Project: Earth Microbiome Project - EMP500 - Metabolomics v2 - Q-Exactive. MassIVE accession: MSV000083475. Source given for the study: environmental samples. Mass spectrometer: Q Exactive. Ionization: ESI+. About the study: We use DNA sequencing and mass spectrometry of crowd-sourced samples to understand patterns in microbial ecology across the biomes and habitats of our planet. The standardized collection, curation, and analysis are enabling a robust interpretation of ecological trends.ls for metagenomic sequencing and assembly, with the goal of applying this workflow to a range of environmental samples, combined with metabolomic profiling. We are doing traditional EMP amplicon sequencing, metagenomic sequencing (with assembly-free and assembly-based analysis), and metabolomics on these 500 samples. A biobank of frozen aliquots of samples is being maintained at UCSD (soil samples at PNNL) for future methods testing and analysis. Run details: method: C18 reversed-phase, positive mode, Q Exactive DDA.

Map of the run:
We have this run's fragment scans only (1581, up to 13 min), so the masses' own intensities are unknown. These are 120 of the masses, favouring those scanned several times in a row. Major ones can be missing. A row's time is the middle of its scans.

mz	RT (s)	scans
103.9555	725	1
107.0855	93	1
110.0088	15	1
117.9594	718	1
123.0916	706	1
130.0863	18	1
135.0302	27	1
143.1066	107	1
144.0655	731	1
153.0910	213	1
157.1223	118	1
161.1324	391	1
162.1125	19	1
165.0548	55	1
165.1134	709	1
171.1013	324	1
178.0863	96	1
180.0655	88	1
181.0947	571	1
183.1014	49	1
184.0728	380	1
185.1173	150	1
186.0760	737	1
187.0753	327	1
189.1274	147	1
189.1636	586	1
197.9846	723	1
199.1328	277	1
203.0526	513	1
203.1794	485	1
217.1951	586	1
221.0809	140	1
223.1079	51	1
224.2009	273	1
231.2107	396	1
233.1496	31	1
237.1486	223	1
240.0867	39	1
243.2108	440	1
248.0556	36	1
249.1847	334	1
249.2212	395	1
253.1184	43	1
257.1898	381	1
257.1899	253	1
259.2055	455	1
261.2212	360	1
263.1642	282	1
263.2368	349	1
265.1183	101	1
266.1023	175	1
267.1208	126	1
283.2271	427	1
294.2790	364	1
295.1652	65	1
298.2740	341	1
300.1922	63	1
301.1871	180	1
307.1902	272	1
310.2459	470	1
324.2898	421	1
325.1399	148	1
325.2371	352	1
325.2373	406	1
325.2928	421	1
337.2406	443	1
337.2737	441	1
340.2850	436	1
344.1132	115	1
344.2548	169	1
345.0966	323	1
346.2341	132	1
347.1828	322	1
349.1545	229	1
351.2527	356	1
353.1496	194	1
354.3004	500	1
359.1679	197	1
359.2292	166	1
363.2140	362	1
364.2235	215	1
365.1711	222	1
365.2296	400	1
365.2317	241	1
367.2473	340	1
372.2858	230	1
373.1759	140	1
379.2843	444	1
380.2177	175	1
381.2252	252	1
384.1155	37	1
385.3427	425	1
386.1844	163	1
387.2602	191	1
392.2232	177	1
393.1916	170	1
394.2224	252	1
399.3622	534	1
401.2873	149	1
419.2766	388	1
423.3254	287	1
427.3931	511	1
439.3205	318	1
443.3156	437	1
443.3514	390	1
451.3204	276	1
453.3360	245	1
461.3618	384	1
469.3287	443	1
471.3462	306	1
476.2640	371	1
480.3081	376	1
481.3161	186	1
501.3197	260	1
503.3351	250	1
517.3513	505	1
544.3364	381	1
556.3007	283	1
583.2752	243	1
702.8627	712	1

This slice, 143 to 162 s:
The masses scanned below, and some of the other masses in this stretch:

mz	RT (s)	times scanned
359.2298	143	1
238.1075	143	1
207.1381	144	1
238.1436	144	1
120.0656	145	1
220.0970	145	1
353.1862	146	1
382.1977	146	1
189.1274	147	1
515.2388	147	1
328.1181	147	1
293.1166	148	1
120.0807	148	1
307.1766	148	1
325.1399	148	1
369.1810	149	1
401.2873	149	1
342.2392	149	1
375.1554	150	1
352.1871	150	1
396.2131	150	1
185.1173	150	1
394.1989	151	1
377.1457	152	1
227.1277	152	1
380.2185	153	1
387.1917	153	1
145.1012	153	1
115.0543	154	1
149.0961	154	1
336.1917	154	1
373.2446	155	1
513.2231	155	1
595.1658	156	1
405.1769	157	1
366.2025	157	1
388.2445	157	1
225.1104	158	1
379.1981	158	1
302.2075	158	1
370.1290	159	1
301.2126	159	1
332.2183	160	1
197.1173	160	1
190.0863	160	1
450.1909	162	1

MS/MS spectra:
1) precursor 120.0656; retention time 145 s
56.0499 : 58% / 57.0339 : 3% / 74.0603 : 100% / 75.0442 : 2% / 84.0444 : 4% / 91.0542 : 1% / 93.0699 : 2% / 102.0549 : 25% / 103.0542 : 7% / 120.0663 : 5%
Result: Composition C4H10NO3+; not identified further. Confidence 1.00. Likely class: Carboxylic acids and derivatives. Possibly formed in the source.
Peak assignments: m/z 56.0499 C3H6N+ | m/z 74.0603 C3H8NO+ | m/z 84.0444 C4H6NO+ | m/z 102.0549 C4H8NO2+ | m/z 120.0663 C4H10NO3+ precursor

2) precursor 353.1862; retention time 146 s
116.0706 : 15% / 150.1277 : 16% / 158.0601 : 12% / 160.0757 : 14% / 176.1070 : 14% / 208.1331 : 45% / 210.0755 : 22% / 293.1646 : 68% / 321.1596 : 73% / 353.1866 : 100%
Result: Ion C21H25N2O3+, likely [M+H]+ of C21H24N2O3; structure open. Confidence 0.87.
Candidates for C21H24N2O3 [M+H]+, with the chance of each: CCC1=CC2CN3CCC4(O)C(=Nc5ccccc54)C(C(=O)OC)(C2)C13: 7% | CC=C1CC2CN3CCC4(Nc5ccccc5C4=O)C(C(=O)OC)(C2)C13 (in silico): 3% | CCC1=CC2CN3CCC4(C(=O)Nc5ccccc54)C(C(=O)OC)(C2)C13 (in silico): 3% | not listed: 87%
Peak assignments: m/z 116.0706 C5H10NO2+ | m/z 150.1277 C10H16N+ | m/z 158.0601 C10H8NO+ | m/z 160.0757 C10H10NO+ | m/z 176.1070 C11H14NO+ | m/z 208.1331 C12H18NO2+ | m/z 293.1646 C19H21N2O+ | m/z 321.1596 C20H21N2O2+ | m/z 353.1866 C21H25N2O3+ precursor

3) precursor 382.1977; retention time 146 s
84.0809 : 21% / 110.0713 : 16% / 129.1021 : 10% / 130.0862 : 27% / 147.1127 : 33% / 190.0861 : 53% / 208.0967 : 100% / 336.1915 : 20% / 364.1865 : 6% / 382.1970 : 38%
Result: Ion C18H28N3O6+, likely [M+H]+ of C18H27N3O6; structure open. Confidence 0.98. Likely class: Carboxylic acids and derivatives.
Peak assignments: m/z 84.0809 C5H10N+ | m/z 110.0713 C5H8N3+ | m/z 129.1021 C6H13N2O+ | m/z 130.0862 C6H12NO2+ | m/z 190.0861 C11H12NO2+ | m/z 208.0967 C11H14NO3+ | m/z 336.1915 C17H26N3O4+ | m/z 364.1865 C18H26N3O5+ | m/z 382.1970 C18H28N3O6+ precursor

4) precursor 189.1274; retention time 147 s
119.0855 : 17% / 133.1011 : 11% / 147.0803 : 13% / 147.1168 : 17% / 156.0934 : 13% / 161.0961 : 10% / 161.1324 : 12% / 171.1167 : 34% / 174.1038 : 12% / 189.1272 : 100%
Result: Losses from the precursor: H2O to 171.1167, CO to 161.1324, C2H4 to 161.0961, C3H6 to 147.0803. Fragments with one fitting formula: 171.1167 C13H15+, 161.1324 C12H17+, 119.0855 C9H11+.

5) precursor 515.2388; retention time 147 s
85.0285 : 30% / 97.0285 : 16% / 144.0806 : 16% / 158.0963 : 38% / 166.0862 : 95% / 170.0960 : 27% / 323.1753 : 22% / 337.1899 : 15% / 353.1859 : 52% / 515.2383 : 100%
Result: Tentatively CC=C1CN2C3CC1C(COC1OC(CO)C(O)C(O)C1O)(C(=O)OC)C2Cc1c3[nH]c2ccccc12 or a related isomer (C27H34N2O8, [M+H]+). Confidence 0.52.
Peak assignments: m/z 85.0285 C4H5O2+ | m/z 97.0285 C5H5O2+ | m/z 144.0806 C10H10N+ | m/z 158.0963 C11H12N+ | m/z 166.0862 C9H12NO2+ | m/z 170.0960 C12H12N+ | m/z 323.1753 C20H23N2O2+ | m/z 337.1899 C21H25N2O2+ | m/z 353.1859 C21H25N2O3+ | m/z 515.2383 C27H35N2O8+ precursor

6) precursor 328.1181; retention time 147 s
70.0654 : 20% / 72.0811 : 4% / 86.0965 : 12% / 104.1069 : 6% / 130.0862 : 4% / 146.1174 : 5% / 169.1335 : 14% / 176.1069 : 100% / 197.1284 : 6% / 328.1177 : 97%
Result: Tentative composition C18H18NO5+. Another ion of the same compound would help confirm this. Confidence 0.60.
Peak assignments: m/z 70.0654 C4H8N+ | m/z 72.0811 C4H10N+ | m/z 130.0862 C6H12NO2+ | m/z 176.1069 C11H14NO+ | m/z 328.1177 C18H18NO5+ precursor

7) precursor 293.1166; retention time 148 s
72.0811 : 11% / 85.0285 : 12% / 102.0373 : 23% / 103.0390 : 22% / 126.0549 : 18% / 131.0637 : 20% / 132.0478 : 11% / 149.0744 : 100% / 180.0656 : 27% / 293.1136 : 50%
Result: Composition C11H21N2O5S+; not identified further. Confidence 0.91.
Peak assignments: m/z 72.0811 C4H10N+ | m/z 85.0285 C4H5O2+ | m/z 102.0373 C4H8NS+ | m/z 103.0390 C4H7O3+ | m/z 126.0549 C6H8NO2+ | m/z 131.0637 C5H11N2S+ | m/z 132.0478 C5H10NOS+ | m/z 149.0744 C5H13N2OS+ | m/z 180.0656 C9H10NO3+ | m/z 293.1136 C11H21N2O5S+ precursor

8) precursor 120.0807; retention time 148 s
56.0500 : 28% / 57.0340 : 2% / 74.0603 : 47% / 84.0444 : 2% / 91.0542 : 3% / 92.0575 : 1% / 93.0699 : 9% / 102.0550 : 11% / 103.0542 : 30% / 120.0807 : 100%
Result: Composition C8H10N+; not identified further. Confidence 1.00.
Peak assignments: m/z 56.0500 C3H6N+ | m/z 91.0542 C7H7+ | m/z 93.0699 C7H9+ | m/z 103.0542 C8H7+ | m/z 120.0807 C8H10N+ precursor

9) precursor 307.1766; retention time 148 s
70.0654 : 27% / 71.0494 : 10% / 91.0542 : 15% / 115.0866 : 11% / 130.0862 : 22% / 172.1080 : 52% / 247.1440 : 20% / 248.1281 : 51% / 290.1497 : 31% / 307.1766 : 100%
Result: [M+H]+ of C15H22N4O3; best candidate, uncertain: COC(=O)C(CCCN=C(N)N)NC(=O)Cc1ccccc1. Confidence 0.59. Likely class: Carboxylic acids and derivatives.
Candidates for C15H22N4O3 [M+H]+, with the chance of each: COC(=O)C(CCCN=C(N)N)NC(=O)Cc1ccccc1: 59% | not listed: 41%
Peak assignments: m/z 70.0654 C4H8N+ | m/z 71.0494 C4H7O+ | m/z 91.0542 C7H7+ | m/z 115.0866 C5H11N2O+ | m/z 130.0862 C6H12NO2+ | m/z 172.1080 C7H14N3O2+ | m/z 247.1440 C14H19N2O2+ | m/z 248.1281 C14H18NO3+ | m/z 290.1497 C15H20N3O3+ | m/z 307.1766 C15H23N4O3+ precursor

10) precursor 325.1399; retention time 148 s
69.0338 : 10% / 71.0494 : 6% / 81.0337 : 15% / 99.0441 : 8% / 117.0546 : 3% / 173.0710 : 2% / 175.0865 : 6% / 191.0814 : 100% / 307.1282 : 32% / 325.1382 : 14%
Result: Likely Quinoxalinedione + 2Methyl +, Cc1cc2[nH]c(=O)c(=O)n(CC(O)C(O)C(O)CO)c2cc1C (C15H20N2O6, [M+H]+). Confidence 0.84. Likely class: Diazanaphthalenes.
Candidates for C15H20N2O6 [M+H]+, with the chance of each: Quinoxalinedione + 2Methyl +, Cc1cc2[nH]c(=O)c(=O)n(CC(O)C(O)C(O)CO)c2cc1C: 84% | not listed: 16%
Peak assignments: m/z 69.0338 C4H5O+ | m/z 71.0494 C4H7O+ | m/z 81.0337 C5H5O+ | m/z 99.0441 C5H7O2+ | m/z 175.0865 C10H11N2O+ | m/z 191.0814 C10H11N2O2+ (*n1c(=O)c(=O)[nH]c2cc(C)c(C)cc21) | m/z 307.1282 C15H19N2O5+ | m/z 325.1382 C15H21N2O6+ precursor

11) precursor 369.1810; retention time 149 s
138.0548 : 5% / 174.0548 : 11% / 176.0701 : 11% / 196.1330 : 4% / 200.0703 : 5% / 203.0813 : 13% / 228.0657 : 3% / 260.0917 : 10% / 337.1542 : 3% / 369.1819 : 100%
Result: Ion C21H25N2O4+, likely [M+H]+ of C21H24N2O4; structure open. Confidence 0.82.
Peak assignments: m/z 138.0548 C7H8NO2+ | m/z 174.0548 C10H8NO2+ | m/z 176.0701 C10H10NO2+ | m/z 196.1330 C11H18NO2+ | m/z 200.0703 C12H10NO2+ | m/z 203.0813 C11H11N2O2+ | m/z 228.0657 C13H10NO3+ | m/z 260.0917 C14H14NO4+ | m/z 337.1542 C20H21N2O3+ | m/z 369.1819 C21H25N2O4+ precursor

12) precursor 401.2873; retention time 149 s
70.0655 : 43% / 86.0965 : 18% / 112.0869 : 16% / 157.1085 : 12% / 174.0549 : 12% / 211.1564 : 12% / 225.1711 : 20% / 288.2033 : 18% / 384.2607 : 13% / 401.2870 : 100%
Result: Tentatively Arg-Ile-Ile, CCC(C)C(NC(=O)C(NC(=O)C(N)CCCN=C(N)N)C(C)CC)C(=O)O or a related isomer (C18H36N6O4, [M+H]+). Confidence 0.52. Likely class: Polypeptides.
Candidates for C18H36N6O4 [M+H]+, with the chance of each: Arg-Ile-Ile, CCC(C)C(NC(=O)C(NC(=O)C(N)CCCN=C(N)N)C(C)CC)C(=O)O: 5% | Arg-Leu-Leu, CC(C)CC(NC(=O)C(CC(C)C)NC(=O)C(N)CCCN=C(N)N)C(=O)O: 5% | Arg-Leu-Ile, CCC(C)C(NC(=O)C(CC(C)C)NC(=O)C(N)CCCN=C(N)N)C(=O)O: 4% | not listed: 86%
Peak assignments: m/z 70.0655 C4H8N+ | m/z 86.0965 C5H12N+ | m/z 112.0869 C5H10N3+ | m/z 157.1085 C6H13N4O+ | m/z 174.0549 C10H8NO2+ | m/z 225.1711 C11H21N4O+ | m/z 288.2033 C12H26N5O3+ | m/z 384.2607 C18H34N5O4+ | m/z 401.2870 C18H37N6O4+ precursor

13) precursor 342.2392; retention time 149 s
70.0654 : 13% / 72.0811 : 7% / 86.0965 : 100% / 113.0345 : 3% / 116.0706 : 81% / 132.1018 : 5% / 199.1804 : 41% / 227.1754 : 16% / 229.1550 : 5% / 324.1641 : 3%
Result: Tentatively Ile-Ile-Pro, CCC(C)C(N)C(=O)NC(C(=O)N1CCCC1C(=O)O)C(C)CC or a related isomer (C17H31N3O4, [M+H]+). Confidence 0.53. Likely class: Carboxylic acids and derivatives.
Candidates for C17H31N3O4 [M+H]+, with the chance of each: Ile-Ile-Pro, CCC(C)C(N)C(=O)NC(C(=O)N1CCCC1C(=O)O)C(C)CC: 25% | Ile-Leu-Pro, CCC(C)C(N)C(=O)NC(CC(C)C)C(=O)N1CCCC1C(=O)O: 8% | Leu-Ile-Pro, CCC(C)C(NC(=O)C(N)CC(C)C)C(=O)N1CCCC1C(=O)O: 5% | Leu-Leu-Pro, CC(C)CC(N)C(=O)NC(CC(C)C)C(=O)N1CCCC1C(=O)O: 5% | not listed: 57%
Peak assignments: m/z 70.0654 C4H8N+ | m/z 72.0811 C4H10N+ | m/z 86.0965 C5H12N+ | m/z 116.0706 C5H10NO2+ | m/z 132.1018 C6H14NO2+ | m/z 199.1804 C11H23N2O+ | m/z 227.1754 C12H23N2O2+ | m/z 229.1550 C11H21N2O3+

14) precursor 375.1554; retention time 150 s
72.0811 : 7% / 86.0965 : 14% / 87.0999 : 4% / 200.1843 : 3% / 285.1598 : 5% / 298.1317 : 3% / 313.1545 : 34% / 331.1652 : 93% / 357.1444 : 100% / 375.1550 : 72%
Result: Ion C19H23N2O6+, likely [M+H]+ of C19H22N2O6; structure open. Confidence 0.81.
Peak assignments: m/z 72.0811 C4H10N+ | m/z 86.0965 C5H12N+ | m/z 285.1598 C17H21N2O2+ | m/z 313.1545 C18H21N2O3+ | m/z 331.1652 C18H23N2O4+ | m/z 357.1444 C19H21N2O5+ | m/z 375.1550 C19H23N2O6+ precursor

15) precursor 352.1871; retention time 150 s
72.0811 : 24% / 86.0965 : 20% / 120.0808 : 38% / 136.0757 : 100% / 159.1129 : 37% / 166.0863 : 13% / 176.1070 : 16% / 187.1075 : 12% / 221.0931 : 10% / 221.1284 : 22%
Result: Tentatively Val-Ser-Phe, CC(C)C(N)C(=O)NC(CO)C(=O)NC(Cc1ccccc1)C(=O)O or a related isomer (C17H25N3O5, [M+H]+). Confidence 0.65. Likely class: Polypeptides.
Peak assignments: m/z 72.0811 C4H10N+ | m/z 86.0965 C5H12N+ | m/z 120.0808 C8H10N+ | m/z 136.0757 C8H10NO+ | m/z 159.1129 C7H15N2O2+ | m/z 166.0863 C9H12NO2+ | m/z 176.1070 C11H14NO+ | m/z 187.1075 C8H15N2O3+ | m/z 221.1284 C12H17N2O2+

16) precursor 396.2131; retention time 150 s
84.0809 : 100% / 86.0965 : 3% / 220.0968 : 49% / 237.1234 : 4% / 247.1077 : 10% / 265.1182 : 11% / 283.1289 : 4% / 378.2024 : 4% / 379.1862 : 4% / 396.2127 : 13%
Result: Ion C19H30N3O6+, likely [M+H]+ of C19H29N3O6; structure open. Confidence 1.00. Likely class: Carboxylic acids and derivatives.
Peak assignments: m/z 84.0809 C5H10N+ | m/z 220.0968 C12H14NO3+ | m/z 247.1077 C13H15N2O3+ | m/z 265.1182 C13H17N2O4+ | m/z 378.2024 C19H28N3O5+ | m/z 396.2127 C19H30N3O6+ precursor

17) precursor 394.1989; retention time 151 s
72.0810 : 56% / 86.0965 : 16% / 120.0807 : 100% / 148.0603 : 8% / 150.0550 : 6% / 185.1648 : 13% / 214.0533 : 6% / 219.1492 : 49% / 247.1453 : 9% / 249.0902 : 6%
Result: Ion C19H28N3O6+, likely [M+H]+ of C19H27N3O6; structure open. Confidence 0.95.
Candidates for C19H27N3O6 [M+H]+, with the chance of each: Phe-Val-Glu, CC(C)C(NC(=O)C(N)Cc1ccccc1)C(=O)NC(CCC(=O)O)C(=O)O: 23% | Val-Phe-Glu, CC(C)C(N)C(=O)NC(Cc1ccccc1)C(=O)NC(CCC(=O)O)C(=O)O: 5% | not listed: 72%
Peak assignments: m/z 72.0810 C4H10N+ | m/z 86.0965 C5H12N+ | m/z 120.0807 C8H10N+ | m/z 148.0603 C5H10NO4+ | m/z 150.0550 C8H8NO2+ | m/z 185.1648 C10H21N2O+ | m/z 219.1492 C13H19N2O+ | m/z 249.0902 C17H13O2+

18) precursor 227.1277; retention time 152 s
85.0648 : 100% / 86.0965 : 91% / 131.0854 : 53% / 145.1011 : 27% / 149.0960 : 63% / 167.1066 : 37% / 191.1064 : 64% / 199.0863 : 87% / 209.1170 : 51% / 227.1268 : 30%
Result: Losses from the precursor: H2O to 209.1170, 2 H2O to 191.1064, C2H4O2 to 167.1066. Fragments with one fitting formula: 149.0960 C10H13O+, 86.0965 C5H12N+, 85.0648 C5H9O+. Often a marker: 86.0965 (leucine or isoleucine immonium); isomers are possible.

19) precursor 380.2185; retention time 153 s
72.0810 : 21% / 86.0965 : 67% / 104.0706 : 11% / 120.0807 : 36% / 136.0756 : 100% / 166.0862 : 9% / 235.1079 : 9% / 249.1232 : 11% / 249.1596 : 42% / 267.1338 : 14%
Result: Ion C19H30N3O5+, likely [M+H]+ of C19H29N3O5; structure open. Confidence 0.94.
Peak assignments: m/z 72.0810 C4H10N+ | m/z 86.0965 C5H12N+ | m/z 104.0706 C4H10NO2+ | m/z 120.0807 C8H10N+ | m/z 136.0756 C8H10NO+ | m/z 166.0862 C9H12NO2+ | m/z 235.1079 C12H15N2O3+ | m/z 249.1232 C13H17N2O3+ | m/z 249.1596 C14H21N2O2+ | m/z 267.1338 C13H19N2O4+

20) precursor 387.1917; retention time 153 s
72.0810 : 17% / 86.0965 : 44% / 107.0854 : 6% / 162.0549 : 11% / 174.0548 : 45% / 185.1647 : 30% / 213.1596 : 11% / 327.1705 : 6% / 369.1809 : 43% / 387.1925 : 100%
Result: Ion C21H27N2O5+, likely [M+H]+ of C21H26N2O5; structure open. Confidence 0.90.
Peak assignments: m/z 72.0810 C4H10N+ | m/z 86.0965 C5H12N+ | m/z 107.0854 C8H11+ | m/z 162.0549 C9H8NO2+ | m/z 174.0548 C10H8NO2+ | m/z 185.1647 C10H21N2O+ | m/z 213.1596 C11H21N2O2+ | m/z 327.1705 C19H23N2O3+ | m/z 369.1809 C21H25N2O4+ | m/z 387.1925 C21H27N2O5+ precursor

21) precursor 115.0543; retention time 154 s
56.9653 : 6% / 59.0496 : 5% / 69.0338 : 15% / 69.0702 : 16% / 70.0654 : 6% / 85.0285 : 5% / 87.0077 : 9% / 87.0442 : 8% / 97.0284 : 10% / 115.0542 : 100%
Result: Unassigned.

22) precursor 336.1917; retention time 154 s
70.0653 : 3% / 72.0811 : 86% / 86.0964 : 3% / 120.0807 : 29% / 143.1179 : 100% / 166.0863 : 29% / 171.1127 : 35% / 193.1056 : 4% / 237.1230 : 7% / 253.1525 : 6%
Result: Tentatively Ala-Val-Phe, CC(N)C(=O)NC(C(=O)NC(Cc1ccccc1)C(=O)O)C(C)C or a related isomer (C17H25N3O4, [M+H]+). Confidence 0.53. Likely class: Polypeptides.
Candidates for C17H25N3O4 [M+H]+, with the chance of each: Ala-Val-Phe, CC(N)C(=O)NC(C(=O)NC(Cc1ccccc1)C(=O)O)C(C)C: 25% | Val-Ala-Phe, CC(NC(=O)C(N)C(C)C)C(=O)NC(Cc1ccccc1)C(=O)O: 7% | not listed: 68%
Peak assignments: m/z 72.0811 C4H10N+ | m/z 120.0807 C8H10N+ | m/z 143.1179 C7H15N2O+ | m/z 166.0863 C9H12NO2+ | m/z 171.1127 C8H15N2O2+ | m/z 237.1230 C12H17N2O3+

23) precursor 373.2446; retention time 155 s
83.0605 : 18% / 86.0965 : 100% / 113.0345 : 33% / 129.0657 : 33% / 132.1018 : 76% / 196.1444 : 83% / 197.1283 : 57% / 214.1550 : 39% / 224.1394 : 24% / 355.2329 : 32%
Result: Ion C17H33N4O5+, likely [M+H]+ of C17H32N4O5; structure open. Confidence 0.96.
Candidates for C17H32N4O5 [M+H]+, with the chance of each: Gln-Ile-Leu, CCC(C)C(NC(=O)C(N)CCC(N)=O)C(=O)NC(CC(C)C)C(=O)O: 8% | Gln-Leu-Ile, CCC(C)C(NC(=O)C(CC(C)C)NC(=O)C(N)CCC(N)=O)C(=O)O: 5% | Gln-Leu-Leu, CC(C)CC(NC(=O)C(CC(C)C)NC(=O)C(N)CCC(N)=O)C(=O)O: 5% | not listed: 82%
Peak assignments: m/z 83.0605 C4H7N2+ | m/z 86.0965 C5H12N+ | m/z 113.0345 C4H5N2O2+ | m/z 129.0657 C5H9N2O2+ | m/z 132.1018 C6H14NO2+ | m/z 196.1444 C10H18N3O+ | m/z 197.1283 C10H17N2O2+ | m/z 214.1550 C10H20N3O2+ | m/z 224.1394 C11H18N3O2+ | m/z 355.2329 C17H31N4O4+

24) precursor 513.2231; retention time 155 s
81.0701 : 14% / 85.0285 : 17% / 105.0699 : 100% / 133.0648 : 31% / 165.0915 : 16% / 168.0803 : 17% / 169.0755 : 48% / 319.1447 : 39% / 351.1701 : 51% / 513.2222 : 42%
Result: Tentative composition C27H33N2O8+. Confidence 0.69.
Peak assignments: m/z 81.0701 C6H9+ | m/z 85.0285 C4H5O2+ | m/z 105.0699 C8H9+ | m/z 133.0648 C9H9O+ | m/z 165.0915 C10H13O2+ | m/z 168.0803 C12H10N+ | m/z 169.0755 C11H9N2+ | m/z 319.1447 C20H19N2O2+ | m/z 351.1701 C21H23N2O3+ | m/z 513.2222 C27H33N2O8+ precursor

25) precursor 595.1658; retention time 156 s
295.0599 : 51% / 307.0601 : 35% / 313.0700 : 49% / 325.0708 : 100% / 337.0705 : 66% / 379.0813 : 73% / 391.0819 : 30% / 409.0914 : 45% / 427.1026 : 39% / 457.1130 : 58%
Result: Level 2: Vicenin 2 | C27H30O15 | [M+H]+ | O=c1cc(-c2ccc(O)cc2)oc2c(C3OC(CO)C(O)C(O)C3O)c(O)c(C3OC(CO)C(O)C(O)C3O)c(O)c12 Could also be 5,7-dihydroxy-3-(4-hydroxyphenyl)-6,8-bis[3,4,5-trihydroxy-6-(hydroxymethyl)oxan-2-yl]chromen-4-one (O=c1c(-c2ccc(O)cc2)coc2c(C3OC(CO)C(O)C(O)C3O)c(O)c(C3OC(CO)C(O)C(O)C3O)c(O)c12). Compound class: Flavonoids.
Peak assignments: m/z 295.0599 C17H11O5+ | m/z 307.0601 C18H11O5+ | m/z 313.0700 C17H13O6+ | m/z 325.0708 C18H13O6+ | m/z 337.0705 C19H13O6+ | m/z 427.1026 C22H19O9+ | m/z 457.1130 C23H21O10+

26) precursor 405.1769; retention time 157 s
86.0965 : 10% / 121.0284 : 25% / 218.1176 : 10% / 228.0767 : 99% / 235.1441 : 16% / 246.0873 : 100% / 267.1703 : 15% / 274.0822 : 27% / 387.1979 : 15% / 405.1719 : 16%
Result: Ion C19H25N4O6+, likely [M+H]+ of C19H24N4O6; structure open. Confidence 0.80.
Peak assignments: m/z 86.0965 C5H12N+ | m/z 121.0284 C7H5O2+ | m/z 218.1176 C13H16NO2+ | m/z 228.0767 C12H10N3O2+ | m/z 235.1441 C13H19N2O2+ | m/z 246.0873 C12H12N3O3+ | m/z 274.0822 C13H12N3O4+ | m/z 405.1719 C19H25N4O6+ precursor

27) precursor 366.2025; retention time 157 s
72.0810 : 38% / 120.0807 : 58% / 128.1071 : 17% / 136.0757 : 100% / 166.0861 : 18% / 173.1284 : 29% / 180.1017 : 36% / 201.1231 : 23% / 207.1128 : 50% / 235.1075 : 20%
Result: Ion C18H28N3O5+, likely [M+H]+ of C18H27N3O5; structure open. Confidence 0.99.
Peak assignments: m/z 72.0810 C4H10N+ | m/z 120.0807 C8H10N+ | m/z 128.1071 C7H14NO+ | m/z 136.0757 C8H10NO+ | m/z 166.0861 C9H12NO2+ | m/z 173.1284 C8H17N2O2+ | m/z 180.1017 C10H14NO2+ | m/z 201.1231 C9H17N2O3+ | m/z 207.1128 C11H15N2O2+ | m/z 235.1075 C12H15N2O3+

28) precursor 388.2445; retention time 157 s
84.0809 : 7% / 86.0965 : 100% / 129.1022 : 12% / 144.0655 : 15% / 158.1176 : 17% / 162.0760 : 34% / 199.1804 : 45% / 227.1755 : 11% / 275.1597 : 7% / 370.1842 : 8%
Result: Ion C18H34N3O6+, likely [M+H]+ of C18H33N3O6; structure open. Confidence 0.97.
Peak assignments: m/z 84.0809 C5H10N+ | m/z 86.0965 C5H12N+ | m/z 129.1022 C6H13N2O+ | m/z 144.0655 C6H10NO3+ | m/z 158.1176 C8H16NO2+ | m/z 162.0760 C6H12NO4+ | m/z 199.1804 C11H23N2O+ | m/z 227.1755 C12H23N2O2+ | m/z 275.1597 C12H23N2O5+

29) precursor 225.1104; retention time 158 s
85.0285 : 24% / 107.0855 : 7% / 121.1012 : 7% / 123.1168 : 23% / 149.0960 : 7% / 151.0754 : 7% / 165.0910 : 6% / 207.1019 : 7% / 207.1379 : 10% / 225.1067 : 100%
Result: Fragments with one fitting formula: 165.0910 C10H13O2+, 151.0754 C9H11O2+, 149.0960 C10H13O+, 123.1168 C9H15+, 107.0855 C8H11+, 85.0285 C4H5O2+.

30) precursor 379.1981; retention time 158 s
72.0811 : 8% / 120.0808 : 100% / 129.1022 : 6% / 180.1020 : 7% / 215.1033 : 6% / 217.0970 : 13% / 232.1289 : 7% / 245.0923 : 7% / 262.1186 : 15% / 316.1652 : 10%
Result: [M+H]+ of C18H26N4O5; probably Phe-Asn-Val, CC(C)C(NC(=O)C(CC(N)=O)NC(=O)C(N)Cc1ccccc1)C(=O)O or a near isomer. Confidence 0.72. Likely class: Polypeptides.
Peak assignments: m/z 72.0811 C4H10N+ | m/z 120.0808 C8H10N+ | m/z 129.1022 C6H13N2O+ | m/z 180.1020 C10H14NO2+ | m/z 215.1033 C9H15N2O4+ | m/z 217.0970 C12H13N2O2+ | m/z 232.1289 C9H18N3O4+ | m/z 245.0923 C13H13N2O3+ | m/z 262.1186 C13H16N3O3+ | m/z 316.1652 C17H22N3O3+

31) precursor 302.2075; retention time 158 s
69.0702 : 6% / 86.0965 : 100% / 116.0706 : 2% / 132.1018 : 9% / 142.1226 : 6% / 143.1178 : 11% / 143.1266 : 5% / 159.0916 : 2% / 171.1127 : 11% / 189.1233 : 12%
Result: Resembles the [M+H]+ spectrum of Leucylvaline (CC(C)CC(N)C(=O)NC(C(=O)O)C(C)C, m/z 231.1703); the precursor differs by +C3H5NO. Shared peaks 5, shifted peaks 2. That gives C14H27N3O4 ([M+H]+). Treat the relationship as a lead only.
Peak assignments: m/z 69.0702 C5H9+ | m/z 86.0965 C5H12N+ | m/z 116.0706 C5H10NO2+ | m/z 132.1018 C6H14NO2+ | m/z 143.1178 C7H15N2O+ | m/z 189.1233 C8H17N2O3+

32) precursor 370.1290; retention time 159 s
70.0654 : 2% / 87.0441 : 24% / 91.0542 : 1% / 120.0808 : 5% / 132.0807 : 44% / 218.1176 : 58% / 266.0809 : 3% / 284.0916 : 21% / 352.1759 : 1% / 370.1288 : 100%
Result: Tentative composition C15H25NNaO6S+. Another ion of the same compound would help confirm this. Confidence 0.69.
Peak assignments: m/z 87.0441 C4H7O2+ | m/z 120.0808 C8H10N+ | m/z 132.0807 C9H10N+ | m/z 218.1176 C13H16NO2+ | m/z 370.1288 C15H25NNaO6S+ precursor

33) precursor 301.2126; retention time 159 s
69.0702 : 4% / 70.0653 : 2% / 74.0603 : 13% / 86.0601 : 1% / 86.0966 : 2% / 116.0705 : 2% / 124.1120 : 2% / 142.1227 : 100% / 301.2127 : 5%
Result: Ion C15H29N2O4+, likely [M+H]+ of C15H28N2O4; structure open. Confidence 0.96. Likely class: Carboxylic acids and derivatives.
Peak assignments: m/z 69.0702 C5H9+ | m/z 74.0603 C3H8NO+ | m/z 142.1227 C8H16NO+ | m/z 301.2127 C15H29N2O4+ precursor

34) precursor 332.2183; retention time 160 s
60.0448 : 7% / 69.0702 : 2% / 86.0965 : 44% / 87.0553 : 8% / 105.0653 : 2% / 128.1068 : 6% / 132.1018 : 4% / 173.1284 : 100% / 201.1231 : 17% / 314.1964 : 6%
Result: Ion C15H30N3O5+, likely [M+H]+ of C15H29N3O5; structure open. Confidence 1.00. Likely class: Carboxylic acids and derivatives.
Candidates for C15H29N3O5 [M+H]+, with the chance of each: Ser-Ile-Ile, CCC(C)C(NC(=O)C(NC(=O)C(N)CO)C(C)CC)C(=O)O: 16% | Ser-Ile-Leu, CCC(C)C(NC(=O)C(N)CO)C(=O)NC(CC(C)C)C(=O)O: 10% | Ser-Leu-Leu, CC(C)CC(NC(=O)C(CC(C)C)NC(=O)C(N)CO)C(=O)O: 4% | Ser-Leu-Ile, CCC(C)C(NC(=O)C(CC(C)C)NC(=O)C(N)CO)C(=O)O: 4% | not listed: 66%
Peak assignments: m/z 60.0448 C2H6NO+ | m/z 86.0965 C5H12N+ | m/z 87.0553 C3H7N2O+ | m/z 128.1068 C7H14NO+ | m/z 132.1018 C6H14NO2+ | m/z 173.1284 C8H17N2O2+ | m/z 201.1231 C9H17N2O3+

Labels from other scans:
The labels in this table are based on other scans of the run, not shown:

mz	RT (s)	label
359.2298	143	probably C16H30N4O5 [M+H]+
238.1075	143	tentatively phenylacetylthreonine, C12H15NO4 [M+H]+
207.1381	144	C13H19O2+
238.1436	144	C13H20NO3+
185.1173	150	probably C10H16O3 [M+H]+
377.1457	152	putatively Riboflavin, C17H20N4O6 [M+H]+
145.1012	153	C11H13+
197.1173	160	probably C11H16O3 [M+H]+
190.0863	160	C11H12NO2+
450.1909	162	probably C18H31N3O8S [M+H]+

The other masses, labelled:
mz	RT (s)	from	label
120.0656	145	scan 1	C4H10NO3+
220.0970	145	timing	probably [M+H-H2O]+ of the molecule that gives 238.1075 (tentatively phenylacetylthreonine)
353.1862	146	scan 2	probably C21H24N2O3 [M+H]+
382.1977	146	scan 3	probably C18H27N3O6 [M+H]+
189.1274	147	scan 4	unassigned
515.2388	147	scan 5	tentatively CC=C1CN2C3CC1C(COC1OC(CO)C(O)C(O)C1O)(C(=O)OC)C2Cc1c3[nH]c2ccccc12 or an isomer, C27H34N2O8 [M+H]+
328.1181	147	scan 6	tentatively C18H18NO5+
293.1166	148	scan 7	C11H21N2O5S+
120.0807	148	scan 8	C8H10N+
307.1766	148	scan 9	tentatively COC(=O)C(CCCN=C(N)N)NC(=O)Cc1ccccc1, C15H22N4O3 [M+H]+
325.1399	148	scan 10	likely Quinoxalinedione + 2Methyl +, C15H20N2O6 [M+H]+
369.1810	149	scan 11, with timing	probably [M+H-H2O]+ of the molecule that gives 387.1917 (C21H26N2O5)
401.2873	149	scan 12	tentatively Arg-Ile-Ile or an isomer, C18H36N6O4 [M+H]+
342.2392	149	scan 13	tentatively Ile-Ile-Pro or an isomer, C17H31N3O4 [M+H]+
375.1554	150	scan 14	probably C19H22N2O6 [M+H]+
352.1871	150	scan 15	tentatively Val-Ser-Phe or an isomer, C17H25N3O5 [M+H]+
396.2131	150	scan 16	probably C19H29N3O6 [M+H]+
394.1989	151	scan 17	probably C19H27N3O6 [M+H]+
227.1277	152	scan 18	unassigned
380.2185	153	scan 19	probably C19H29N3O5 [M+H]+
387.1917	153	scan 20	probably C21H26N2O5 [M+H]+
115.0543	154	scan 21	unassigned
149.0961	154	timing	probably [M+H-2H2O]+ of the molecule that gives 185.1173 (C10H16O3)
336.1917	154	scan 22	tentatively Ala-Val-Phe or an isomer, C17H25N3O4 [M+H]+
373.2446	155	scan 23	probably C17H32N4O5 [M+H]+
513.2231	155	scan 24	tentatively C27H33N2O8+
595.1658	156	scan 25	putatively Vicenin 2 or an isomer, C27H30O15 [M+H]+
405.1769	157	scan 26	probably C19H24N4O6 [M+H]+
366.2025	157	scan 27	probably C18H27N3O5 [M+H]+
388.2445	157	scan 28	probably C18H33N3O6 [M+H]+
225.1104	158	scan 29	unassigned
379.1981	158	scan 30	likely Phe-Asn-Val or an isomer, C18H26N4O5 [M+H]+
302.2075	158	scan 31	probably C14H27N3O4 [M+H]+
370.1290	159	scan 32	tentatively C15H25NNaO6S+
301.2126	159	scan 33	probably C15H28N2O4 [M+H]+
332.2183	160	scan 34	probably C15H29N3O5 [M+H]+

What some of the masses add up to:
- At 143 s, 2 masses probably come from one molecule, tentatively phenylacetylthreonine (C12H15NO4): 238.1075 [M+H]+ and 220.0970 [M+H-H2O]+.
- At 150 s, 2 masses probably come from one molecule, C10H16O3: 185.1173 [M+H]+ and 149.0961 [M+H-2H2O]+.
- At 153 s, 2 masses probably come from one molecule, C21H26N2O5: 387.1917 [M+H]+ and 369.1810 [M+H-H2O]+.